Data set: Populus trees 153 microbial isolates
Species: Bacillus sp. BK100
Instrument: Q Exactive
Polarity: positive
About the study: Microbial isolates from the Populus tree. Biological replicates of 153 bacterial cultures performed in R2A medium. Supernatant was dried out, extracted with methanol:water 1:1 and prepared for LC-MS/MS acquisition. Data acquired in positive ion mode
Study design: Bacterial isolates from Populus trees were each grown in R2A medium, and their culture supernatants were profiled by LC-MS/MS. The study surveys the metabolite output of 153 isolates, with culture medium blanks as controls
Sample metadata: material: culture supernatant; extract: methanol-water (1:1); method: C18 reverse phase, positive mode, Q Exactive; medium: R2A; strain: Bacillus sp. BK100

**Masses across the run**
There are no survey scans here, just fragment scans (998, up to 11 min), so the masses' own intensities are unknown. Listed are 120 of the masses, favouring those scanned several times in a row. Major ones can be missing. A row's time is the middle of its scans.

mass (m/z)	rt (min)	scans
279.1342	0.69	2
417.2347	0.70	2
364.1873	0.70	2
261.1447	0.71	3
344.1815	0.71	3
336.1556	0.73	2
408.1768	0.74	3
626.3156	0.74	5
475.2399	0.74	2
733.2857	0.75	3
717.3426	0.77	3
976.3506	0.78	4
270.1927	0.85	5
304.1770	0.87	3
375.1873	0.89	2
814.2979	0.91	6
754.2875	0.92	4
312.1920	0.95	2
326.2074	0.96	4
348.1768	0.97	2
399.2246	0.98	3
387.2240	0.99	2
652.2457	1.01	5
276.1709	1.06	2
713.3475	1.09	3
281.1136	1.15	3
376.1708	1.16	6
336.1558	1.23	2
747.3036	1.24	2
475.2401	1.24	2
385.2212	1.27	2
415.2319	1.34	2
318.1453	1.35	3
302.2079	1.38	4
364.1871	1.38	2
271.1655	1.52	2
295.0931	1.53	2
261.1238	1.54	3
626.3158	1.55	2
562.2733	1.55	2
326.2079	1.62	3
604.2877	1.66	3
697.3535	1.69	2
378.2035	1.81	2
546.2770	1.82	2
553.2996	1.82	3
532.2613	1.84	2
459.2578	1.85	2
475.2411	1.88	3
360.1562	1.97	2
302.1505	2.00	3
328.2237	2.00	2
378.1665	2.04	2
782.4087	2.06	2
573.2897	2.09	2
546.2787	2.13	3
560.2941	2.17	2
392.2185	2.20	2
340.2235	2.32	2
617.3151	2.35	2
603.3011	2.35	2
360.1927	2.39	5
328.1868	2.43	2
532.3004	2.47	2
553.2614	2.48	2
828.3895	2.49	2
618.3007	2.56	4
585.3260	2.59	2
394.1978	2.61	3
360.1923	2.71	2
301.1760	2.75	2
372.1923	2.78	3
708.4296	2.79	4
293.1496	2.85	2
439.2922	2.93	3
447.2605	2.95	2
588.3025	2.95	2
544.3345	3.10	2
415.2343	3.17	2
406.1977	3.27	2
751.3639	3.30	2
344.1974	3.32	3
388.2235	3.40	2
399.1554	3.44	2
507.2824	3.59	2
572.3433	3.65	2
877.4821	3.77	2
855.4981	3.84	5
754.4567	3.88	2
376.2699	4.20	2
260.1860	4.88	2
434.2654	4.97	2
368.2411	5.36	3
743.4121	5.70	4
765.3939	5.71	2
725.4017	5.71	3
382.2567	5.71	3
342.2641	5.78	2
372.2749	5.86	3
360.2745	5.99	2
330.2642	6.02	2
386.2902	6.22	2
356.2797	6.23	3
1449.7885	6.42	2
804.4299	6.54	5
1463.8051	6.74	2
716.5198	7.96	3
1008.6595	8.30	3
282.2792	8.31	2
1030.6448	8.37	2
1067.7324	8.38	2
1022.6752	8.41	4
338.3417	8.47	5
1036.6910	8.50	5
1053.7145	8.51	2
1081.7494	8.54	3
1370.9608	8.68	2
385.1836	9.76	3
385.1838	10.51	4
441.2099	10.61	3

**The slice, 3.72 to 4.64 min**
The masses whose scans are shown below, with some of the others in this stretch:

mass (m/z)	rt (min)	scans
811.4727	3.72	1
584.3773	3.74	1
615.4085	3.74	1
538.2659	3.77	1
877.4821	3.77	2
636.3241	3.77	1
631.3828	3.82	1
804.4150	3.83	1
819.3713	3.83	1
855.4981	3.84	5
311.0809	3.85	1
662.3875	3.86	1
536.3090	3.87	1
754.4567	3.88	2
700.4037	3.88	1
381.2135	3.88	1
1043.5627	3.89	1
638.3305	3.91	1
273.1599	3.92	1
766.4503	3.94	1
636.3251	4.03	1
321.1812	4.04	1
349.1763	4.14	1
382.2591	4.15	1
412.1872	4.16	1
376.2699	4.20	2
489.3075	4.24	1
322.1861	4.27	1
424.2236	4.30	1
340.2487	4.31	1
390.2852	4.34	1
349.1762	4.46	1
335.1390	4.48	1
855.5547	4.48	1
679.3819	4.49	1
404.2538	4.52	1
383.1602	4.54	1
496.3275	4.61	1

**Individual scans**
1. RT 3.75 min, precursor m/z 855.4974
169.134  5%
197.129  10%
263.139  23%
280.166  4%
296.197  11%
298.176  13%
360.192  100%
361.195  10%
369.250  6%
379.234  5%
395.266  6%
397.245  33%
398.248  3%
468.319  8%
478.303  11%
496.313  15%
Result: Tentatively CC(C)C(NC(=O)C(NC(=O)C1CCCN1C(=O)C(N)C(C)O)C(C)C)C(=O)NC(C(=O)N1CCCC1C(=O)N1CCCC1C(=O)NC(Cc1ccccc1)C(=O)O)C(C)C or a related isomer (C43H66N8O10, [M+H]+). Estimated probability 0.63. Class: Polypeptides.
Annotated peaks: 169.134: C9H17N2O+; 197.129: C10H17N2O2+; 263.139: C14H19N2O3+; 296.197: C15H26N3O3+; 298.176: C14H24N3O4+; 360.192: C19H26N3O4+

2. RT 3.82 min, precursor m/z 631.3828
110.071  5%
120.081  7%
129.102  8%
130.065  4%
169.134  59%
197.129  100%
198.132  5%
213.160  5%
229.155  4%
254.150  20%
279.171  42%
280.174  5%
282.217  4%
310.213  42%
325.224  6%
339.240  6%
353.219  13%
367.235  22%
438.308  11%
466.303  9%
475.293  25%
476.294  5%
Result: By mass alone: 169.134 C9H17N2O+.

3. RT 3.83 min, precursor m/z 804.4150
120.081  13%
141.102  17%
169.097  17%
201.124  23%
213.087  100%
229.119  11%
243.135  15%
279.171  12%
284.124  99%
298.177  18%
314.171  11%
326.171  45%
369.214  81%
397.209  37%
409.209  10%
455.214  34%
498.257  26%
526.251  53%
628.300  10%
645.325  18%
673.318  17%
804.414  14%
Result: Likely formula C38H57N7O12 ([M+H]+, ion C38H58N7O12+). Estimated probability 0.99.
Annotated peaks: 141.102: C7H13N2O+; 169.097: C8H13N2O2+; 201.124: C9H17N2O3+; 213.087: C9H13N2O4+; 229.119: C10H17N2O4+; 243.135: C11H19N2O4+; 279.171: C15H23N2O3+; 284.124: C12H18N3O5+; 298.177: C14H24N3O4+; 314.171: C14H24N3O5+; 326.171: C15H24N3O5+; 369.214: C17H29N4O5+; 397.209: C18H29N4O6+; 409.209: C19H29N4O6+; 526.251: C23H36N5O9+; 628.300: C31H42N5O9+ loss of C7H16N2O3; 645.325: C31H45N6O9+ loss of C7H13NO3; 673.318: C32H45N6O10+ loss of C6H13NO2; 804.414: precursor

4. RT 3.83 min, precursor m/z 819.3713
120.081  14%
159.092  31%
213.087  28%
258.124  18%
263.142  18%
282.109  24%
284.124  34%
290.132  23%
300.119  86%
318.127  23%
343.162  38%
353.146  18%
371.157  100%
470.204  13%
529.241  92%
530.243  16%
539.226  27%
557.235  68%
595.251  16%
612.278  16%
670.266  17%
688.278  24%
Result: By mass alone: 159.092 C10H11N2+. Commonly read as 159.092 (tryptophan immonium), though other structures fit.

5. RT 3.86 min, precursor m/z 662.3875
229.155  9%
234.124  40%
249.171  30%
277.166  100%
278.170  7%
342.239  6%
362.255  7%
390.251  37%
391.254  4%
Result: Ion formula probably C32H52N7O8+. Another ion of the same compound would help confirm this. Estimated probability 0.61.
Annotated peaks: 229.155: C11H21N2O3+; 234.124: C12H16N3O2+; 249.171: C13H21N4O+; 277.166: C14H21N4O2+; 342.239: C17H32N3O4+; 362.255: C19H32N5O2+; 390.251: C20H32N5O3+

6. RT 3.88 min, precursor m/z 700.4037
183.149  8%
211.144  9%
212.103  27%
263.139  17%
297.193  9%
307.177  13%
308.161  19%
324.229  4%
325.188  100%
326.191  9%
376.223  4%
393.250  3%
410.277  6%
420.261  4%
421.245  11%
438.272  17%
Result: Likely formula C35H53N7O8 ([M+H]+, ion C35H54N7O8+). Estimated probability 0.93.
Annotated peaks: 183.149: C10H19N2O+; 211.144: C11H19N2O2+; 212.103: C9H14N3O3+; 263.139: C14H19N2O3+; 297.193: C14H25N4O3+; 307.177: C15H23N4O3+; 308.161: C15H22N3O4+; 325.188: C15H25N4O4+; 420.261: C21H34N5O4+; 421.245: C21H33N4O5+; 438.272: C21H36N5O5+

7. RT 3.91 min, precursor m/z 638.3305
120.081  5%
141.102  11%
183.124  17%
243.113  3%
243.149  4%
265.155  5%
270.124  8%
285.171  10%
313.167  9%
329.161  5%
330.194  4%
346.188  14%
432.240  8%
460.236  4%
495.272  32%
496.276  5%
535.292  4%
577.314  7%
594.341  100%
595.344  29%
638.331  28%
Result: Ion formula probably C32H44N7O7+. Estimated probability 0.69.
Annotated peaks: 141.102: C7H13N2O+; 183.124: C8H15N4O+; 243.149: C15H19N2O+; 265.155: C14H21N2O3+; 270.124: C15H16N3O2+; 285.171: C16H21N4O+; 313.167: C17H21N4O2+; 329.161: C17H21N4O3+; 346.188: C17H24N5O3+; 460.236: C26H30N5O3+ loss of C6H14N2O4; 495.272: C26H35N6O4+ loss of C6H9NO3; 577.314: C31H41N6O5+ loss of CH3NO2; 594.341: C31H44N7O5+ loss of CO2; 638.331: precursor

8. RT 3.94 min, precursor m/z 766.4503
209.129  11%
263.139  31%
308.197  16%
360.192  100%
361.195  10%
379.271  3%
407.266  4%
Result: Likely formula C40H59N7O8 ([M+H]+, ion C40H60N7O8+). Estimated probability 0.74.
Annotated peaks: 209.129: C11H17N2O2+; 263.139: C14H19N2O3+; 308.197: C16H26N3O3+; 360.192: C19H26N3O4+

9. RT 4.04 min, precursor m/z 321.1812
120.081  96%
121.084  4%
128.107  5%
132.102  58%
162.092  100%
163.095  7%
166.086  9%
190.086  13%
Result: Tentatively CC(=O)NC(Cc1ccccc1)C(=O)NC(CC(C)C)C(=O)O or a related isomer (C17H24N2O4, [M+H]+). Estimated probability 0.53. Class: Carboxylic acids and derivatives.
Candidates for C17H24N2O4 [M+H]+, with the chance of each: 0.21 CC(=O)NC(Cc1ccccc1)C(=O)NC(CC(C)C)C(=O)O; 0.79 other
Annotated peaks: 128.107: C7H14NO+ loss of C10H11NO3; 132.102: C6H14NO2+ loss of C11H11NO2; 162.092: C10H12NO+ loss of C7H13NO3; 166.086: C9H12NO2+ loss of C8H13NO2; 190.086: C11H12NO2+ loss of C6H13NO2

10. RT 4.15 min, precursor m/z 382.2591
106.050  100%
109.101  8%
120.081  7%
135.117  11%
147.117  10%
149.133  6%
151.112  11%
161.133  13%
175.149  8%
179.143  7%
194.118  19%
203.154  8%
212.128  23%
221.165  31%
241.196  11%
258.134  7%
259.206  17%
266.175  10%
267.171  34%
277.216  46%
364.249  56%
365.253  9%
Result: Likely formula C21H35NO5 ([M+H]+, ion C21H36NO5+). Estimated probability 0.92. Class: Carboxylic acids and derivatives.
Annotated peaks: 106.050: C3H8NO3+; 109.101: C8H13+; 135.117: C10H15+; 147.117: C11H15+; 149.133: C11H17+; 151.112: C10H15O+; 161.133: C12H17+; 175.149: C13H19+; 179.143: C12H19O+; 194.118: C11H16NO2+ loss of C10H20O3; 212.128: C11H18NO3+ loss of C10H18O2; 241.196: C18H25+; 258.134: C12H20NO5+ loss of C9H16; 259.206: C18H27O+ loss of C3H9NO4; 266.175: C15H24NO3+ loss of C6H12O2; 277.216: C18H29O2+ loss of C3H7NO3; 364.249: C21H34NO4+ loss of H2O

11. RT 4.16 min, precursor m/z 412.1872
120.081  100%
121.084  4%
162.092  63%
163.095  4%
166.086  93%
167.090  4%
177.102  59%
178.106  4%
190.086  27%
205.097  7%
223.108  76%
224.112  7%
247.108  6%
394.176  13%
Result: Likely formula C22H25N3O5 ([M+H]+, ion C22H26N3O5+). Estimated probability 1.00. Class: Polypeptides.
Candidates for C22H25N3O5 [M+H]+, with the chance of each: 0.22 CC(=O)NC(Cc1ccccc1)C(=O)NCC(=O)NC(Cc1ccccc1)C(=O)O (in silico); 0.78 other
Annotated peaks: 162.092: C10H12NO+; 166.086: C9H12NO2+; 177.102: C10H13N2O+; 190.086: C11H12NO2+; 205.097: C11H13N2O2+; 223.108: C11H15N2O3+ loss of C11H11NO2; 247.108: C13H15N2O3+ loss of C9H11NO2; 394.176: C22H24N3O4+ loss of H2O

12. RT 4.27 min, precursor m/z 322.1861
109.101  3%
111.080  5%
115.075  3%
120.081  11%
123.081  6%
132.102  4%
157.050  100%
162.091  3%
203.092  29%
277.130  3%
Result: Likely formula C14H24O7 ([M+NH4]+, ion C14H28NO7+). Estimated probability 0.87.
Annotated peaks: 111.080: C7H11O+; 123.081: C8H11O+; 157.050: C7H9O4+; 203.092: C9H15O5+ loss of C5H13NO2

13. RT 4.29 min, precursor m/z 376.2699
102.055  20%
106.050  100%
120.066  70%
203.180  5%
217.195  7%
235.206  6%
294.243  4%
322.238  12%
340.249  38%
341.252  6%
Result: Likely formula C19H37NO6 ([M+H]+, ion C19H38NO6+). Estimated probability 0.93.
Annotated peaks: 102.055: C4H8NO2+; 106.050: C3H8NO3+; 203.180: C15H23+; 217.195: C16H25+; 235.206: C16H27O+; 322.238: C19H32NO3+ loss of 3 H2O; 340.249: C19H34NO4+ loss of 2 H2O

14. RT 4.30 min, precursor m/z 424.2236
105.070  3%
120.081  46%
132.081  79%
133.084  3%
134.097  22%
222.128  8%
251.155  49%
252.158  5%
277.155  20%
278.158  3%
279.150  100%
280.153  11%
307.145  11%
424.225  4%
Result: Likely formula C24H29N3O4 ([M+H]+, ion C24H30N3O4+). Estimated probability 0.85. Class: Carboxylic acids and derivatives.
Annotated peaks: 132.081: C9H10N+; 134.097: C9H12N+; 222.128: C16H16N+; 251.155: C17H19N2+ loss of C7H11NO4; 277.155: C15H21N2O3+ loss of C9H9NO; 279.150: C18H19N2O+ loss of C6H11NO3; 307.145: C19H19N2O2+ loss of C5H11NO2; 424.225: precursor

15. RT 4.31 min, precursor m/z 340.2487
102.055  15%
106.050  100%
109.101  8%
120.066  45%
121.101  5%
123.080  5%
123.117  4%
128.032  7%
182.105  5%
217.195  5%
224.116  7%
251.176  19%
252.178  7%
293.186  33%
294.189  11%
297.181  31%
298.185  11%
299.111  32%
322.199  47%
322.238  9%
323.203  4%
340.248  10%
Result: Likely formula C19H33NO4 ([M+H]+, ion C19H34NO4+).

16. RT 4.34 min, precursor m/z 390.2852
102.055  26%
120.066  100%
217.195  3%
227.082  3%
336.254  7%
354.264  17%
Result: Ion formula probably C20H40NO6+. Estimated probability 0.61.
Candidates for C20H39NO6 [M+H]+, with the chance of each: 0.08 CC(O)C(NC(=O)CCCCCCCC(O)CCCCCCCO)C(=O)O (in silico); 0.04 CC(O)C(NC(=O)CCCCCCCCC(O)CCCCCCO)C(=O)O (in silico); 0.03 CC(O)C(NC(=O)CC(O)CCCCCCCCCCCCCO)C(=O)O (in silico); 0.85 other
Annotated peaks: 102.055: C4H8NO2+; 336.254: C20H34NO3+ loss of 3 H2O; 354.264: C20H36NO4+ loss of 2 H2O

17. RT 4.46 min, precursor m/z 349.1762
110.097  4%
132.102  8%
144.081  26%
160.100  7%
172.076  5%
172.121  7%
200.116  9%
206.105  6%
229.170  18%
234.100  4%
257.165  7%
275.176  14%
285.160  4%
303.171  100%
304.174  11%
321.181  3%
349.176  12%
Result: Likely formula C18H24N2O5 ([M+H]+, ion C18H25N2O5+). Estimated probability 0.99. Class: Carboxylic acids and derivatives.
Annotated peaks: 110.097: C7H12N+; 132.102: C6H14NO2+; 144.081: C10H10N+; 172.076: C11H10NO+ loss of C7H15NO4; 229.170: C15H21N2+ loss of C3H4O5; 257.165: C16H21N2O+ loss of C2H4O4; 275.176: C16H23N2O2+ loss of C2H2O3; 285.160: C17H21N2O2+ loss of CH2O2 + H2O; 303.171: C17H23N2O3+ loss of CH2O2; 349.176: precursor

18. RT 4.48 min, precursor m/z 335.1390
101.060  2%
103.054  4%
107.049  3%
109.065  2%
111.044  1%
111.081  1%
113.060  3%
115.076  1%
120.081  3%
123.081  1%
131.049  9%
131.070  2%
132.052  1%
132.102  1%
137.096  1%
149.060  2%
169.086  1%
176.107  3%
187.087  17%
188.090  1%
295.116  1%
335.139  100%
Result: Likely formula C20H18N2O3 ([M+H]+, ion C20H19N2O3+). Estimated probability 0.81.
Candidates for C20H18N2O3 [M+H]+, with the chance of each: 0.13 3-(4-oxoquinazolin-3-yl)propyl (E)-3-phenylprop-2-enoate, O=C(C=Cc1ccccc1)OCCCn1cnc2ccccc2c1=O; 0.05 Cc1nc2ccccc2c(=O)n1CCOC(=O)C=Cc1ccccc1; 0.82 other
Annotated peaks: 101.060: C5H9O2+; 103.054: C8H7+; 107.049: C7H7O+; 109.065: C7H9O+; 111.081: C7H11O+; 113.060: C6H9O2+; 115.076: C6H11O2+; 123.081: C8H11O+; 131.049: C9H7O+; 131.070: C6H11O3+; 137.096: C9H13O+ loss of C11H6N2O2; 149.060: C9H9O2+ loss of C11H10N2O; 169.086: C9H13O3+ loss of C11H6N2; 176.107: C11H14NO+ loss of C9H5NO2; 187.087: C11H11N2O+ loss of C9H8O2; 335.139: precursor

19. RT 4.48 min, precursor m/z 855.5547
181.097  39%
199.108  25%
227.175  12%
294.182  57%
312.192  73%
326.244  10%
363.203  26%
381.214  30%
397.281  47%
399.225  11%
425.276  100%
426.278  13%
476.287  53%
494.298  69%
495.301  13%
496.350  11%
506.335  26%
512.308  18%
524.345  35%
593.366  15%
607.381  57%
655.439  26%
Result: Ion formula probably C41H75N8O11+. Estimated probability 0.77.
Annotated peaks: 181.097: C9H13N2O2+; 199.108: C9H15N2O3+; 227.175: C12H23N2O2+; 294.182: C15H24N3O3+; 312.192: C15H26N3O4+; 326.244: C17H32N3O3+; 506.335: C26H44N5O5+; 655.439: C32H59N6O8+

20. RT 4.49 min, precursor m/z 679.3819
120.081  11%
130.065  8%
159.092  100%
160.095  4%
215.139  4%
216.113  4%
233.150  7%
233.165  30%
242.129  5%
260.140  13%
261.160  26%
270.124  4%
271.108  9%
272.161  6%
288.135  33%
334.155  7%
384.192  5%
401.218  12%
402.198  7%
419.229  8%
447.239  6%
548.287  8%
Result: Likely formula C36H50N6O7 ([M+H]+, ion C36H51N6O7+). Estimated probability 0.98.
Annotated peaks: 130.065: C9H8N+; 159.092: C10H11N2+; 216.113: C12H14N3O+; 233.150: C10H21N2O4+; 233.165: C14H21N2O+; 242.129: C14H16N3O+; 260.140: C14H18N3O2+; 261.160: C15H21N2O2+; 270.124: C15H16N3O2+; 271.108: C15H15N2O3+; 272.161: C12H22N3O4+; 288.135: C15H18N3O3+; 334.155: C20H20N3O2+; 384.192: C21H26N3O4+; 401.218: C21H29N4O4+; 402.198: C16H28N5O7+; 419.229: C21H31N4O5+; 548.287: C30H38N5O5+ loss of C6H13NO2

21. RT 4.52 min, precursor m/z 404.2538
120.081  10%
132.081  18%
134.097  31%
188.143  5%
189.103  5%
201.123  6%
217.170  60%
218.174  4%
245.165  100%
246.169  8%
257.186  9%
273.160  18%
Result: Likely formula C22H33N3O4 ([M+H]+, ion C22H34N3O4+). Estimated probability 0.88. Class: Carboxylic acids and derivatives.
Annotated peaks: 132.081: C9H10N+; 134.097: C9H12N+; 188.143: C13H18N+; 189.103: C11H13N2O+; 201.123: C9H17N2O3+; 217.170: C14H21N2+ loss of C8H13NO4; 245.165: C15H21N2O+ loss of C7H13NO3; 257.186: C13H25N2O3+ loss of C9H9NO; 273.160: C16H21N2O2+ loss of C6H13NO2

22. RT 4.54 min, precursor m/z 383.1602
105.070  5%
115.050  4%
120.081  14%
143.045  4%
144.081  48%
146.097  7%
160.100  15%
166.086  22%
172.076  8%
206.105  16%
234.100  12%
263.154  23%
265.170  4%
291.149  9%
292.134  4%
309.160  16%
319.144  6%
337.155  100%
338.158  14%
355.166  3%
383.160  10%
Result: Likely formula C21H22N2O5 ([M+H]+, ion C21H23N2O5+). Estimated probability 0.98. Class: Carboxylic acids and derivatives.
Annotated peaks: 105.070: C8H9+; 115.050: C4H7N2O2+; 143.045: C5H7N2O3+; 144.081: C10H10N+; 146.097: C10H12N+; 160.100: C10H12N2+•; 166.086: C9H12NO2+; 172.076: C11H10NO+; 206.105: C11H14N2O2+•; 234.100: C12H14N2O3+•; 263.154: C18H19N2+ loss of C3H4O5; 265.170: C18H21N2+ loss of C3H2O5; 291.149: C19H19N2O+ loss of C2H4O4; 309.160: C19H21N2O2+ loss of C2H2O3; 319.144: C20H19N2O2+ loss of CH2O2 + H2O; 337.155: C20H21N2O3+ loss of CH2O2; 383.160: precursor

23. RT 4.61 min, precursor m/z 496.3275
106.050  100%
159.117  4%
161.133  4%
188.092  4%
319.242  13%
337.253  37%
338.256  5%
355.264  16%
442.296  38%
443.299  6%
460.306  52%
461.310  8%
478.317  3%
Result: Likely formula C27H45NO7 ([M+H]+, ion C27H46NO7+). Estimated probability 0.98. Class: Steroids and steroid derivatives.
Annotated peaks: 106.050: C3H8NO3+; 159.117: C12H15+; 319.242: C24H31+; 337.253: C24H33O+; 355.264: C24H35O2+; 442.296: C27H40NO4+ loss of 3 H2O; 460.306: C27H42NO5+ loss of 2 H2O

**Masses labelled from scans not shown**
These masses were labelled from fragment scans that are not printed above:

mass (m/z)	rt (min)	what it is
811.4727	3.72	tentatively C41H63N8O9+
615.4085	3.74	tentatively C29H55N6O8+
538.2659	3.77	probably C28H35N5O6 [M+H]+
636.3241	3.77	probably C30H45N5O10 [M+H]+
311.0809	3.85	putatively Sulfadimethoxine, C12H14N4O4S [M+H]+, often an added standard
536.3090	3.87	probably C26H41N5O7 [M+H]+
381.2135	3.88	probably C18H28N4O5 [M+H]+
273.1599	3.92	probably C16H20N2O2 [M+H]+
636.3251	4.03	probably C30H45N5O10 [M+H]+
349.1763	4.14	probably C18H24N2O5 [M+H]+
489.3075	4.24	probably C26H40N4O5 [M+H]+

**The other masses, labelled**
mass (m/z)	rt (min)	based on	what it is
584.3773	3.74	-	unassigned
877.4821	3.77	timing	probably [M+Na]+ of the molecule that gives 855.4981 (C43H66N8O10)
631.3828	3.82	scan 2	unassigned
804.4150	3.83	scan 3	probably C38H57N7O12 [M+H]+
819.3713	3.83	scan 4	unassigned
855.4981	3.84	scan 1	tentatively CC(C)C(NC(=O)C(NC(=O)C1CCCN1C(=O)C(N)C(C)O)C(C)C)C(=O)NC(C(=O)N1CCCC1C(=O)N1CCCC1C(=O)NC(Cc1ccccc1)C(=O)O)C(C)C or an isomer, C43H66N8O10 [M+H]+
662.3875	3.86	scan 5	tentatively C32H52N7O8+
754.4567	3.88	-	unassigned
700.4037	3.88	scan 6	probably C35H53N7O8 [M+H]+
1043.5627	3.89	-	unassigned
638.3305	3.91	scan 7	tentatively C32H44N7O7+
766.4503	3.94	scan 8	probably C40H59N7O8 [M+H]+
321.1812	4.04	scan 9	tentatively CC(=O)NC(Cc1ccccc1)C(=O)NC(CC(C)C)C(=O)O or an isomer, C17H24N2O4 [M+H]+
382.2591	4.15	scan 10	probably C21H35NO5 [M+H]+
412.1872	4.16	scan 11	probably C22H25N3O5 [M+H]+
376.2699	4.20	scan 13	probably C19H37NO6 [M+H]+
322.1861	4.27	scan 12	probably C14H24O7 [M+NH4]+
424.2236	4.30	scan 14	probably C24H29N3O4 [M+H]+
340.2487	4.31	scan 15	probably C19H33NO4 [M+H]+
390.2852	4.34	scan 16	tentatively C20H40NO6+
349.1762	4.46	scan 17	probably C18H24N2O5 [M+H]+
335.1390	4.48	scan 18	probably C20H18N2O3 [M+H]+
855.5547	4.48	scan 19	tentatively C41H75N8O11+
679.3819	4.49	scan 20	probably C36H50N6O7 [M+H]+
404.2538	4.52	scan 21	probably C22H33N3O4 [M+H]+
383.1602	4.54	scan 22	probably C21H22N2O5 [M+H]+
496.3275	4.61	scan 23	probably C27H45NO7 [M+H]+

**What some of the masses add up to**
- At 3.84 min, 2 masses probably come from one molecule, tentatively CC(C)C(NC(=O)C(NC(=O)C1CCCN1C(=O)C(N)C(C)O)C(C)C)C(=O)NC(C(=O)N1CCCC1C(=O)N1CCCC1C(=O)NC(Cc1ccccc1)C(=O)O)C(C)C or an isomer (C43H66N8O10): 855.4981 [M+H]+ and 877.4821 [M+Na]+.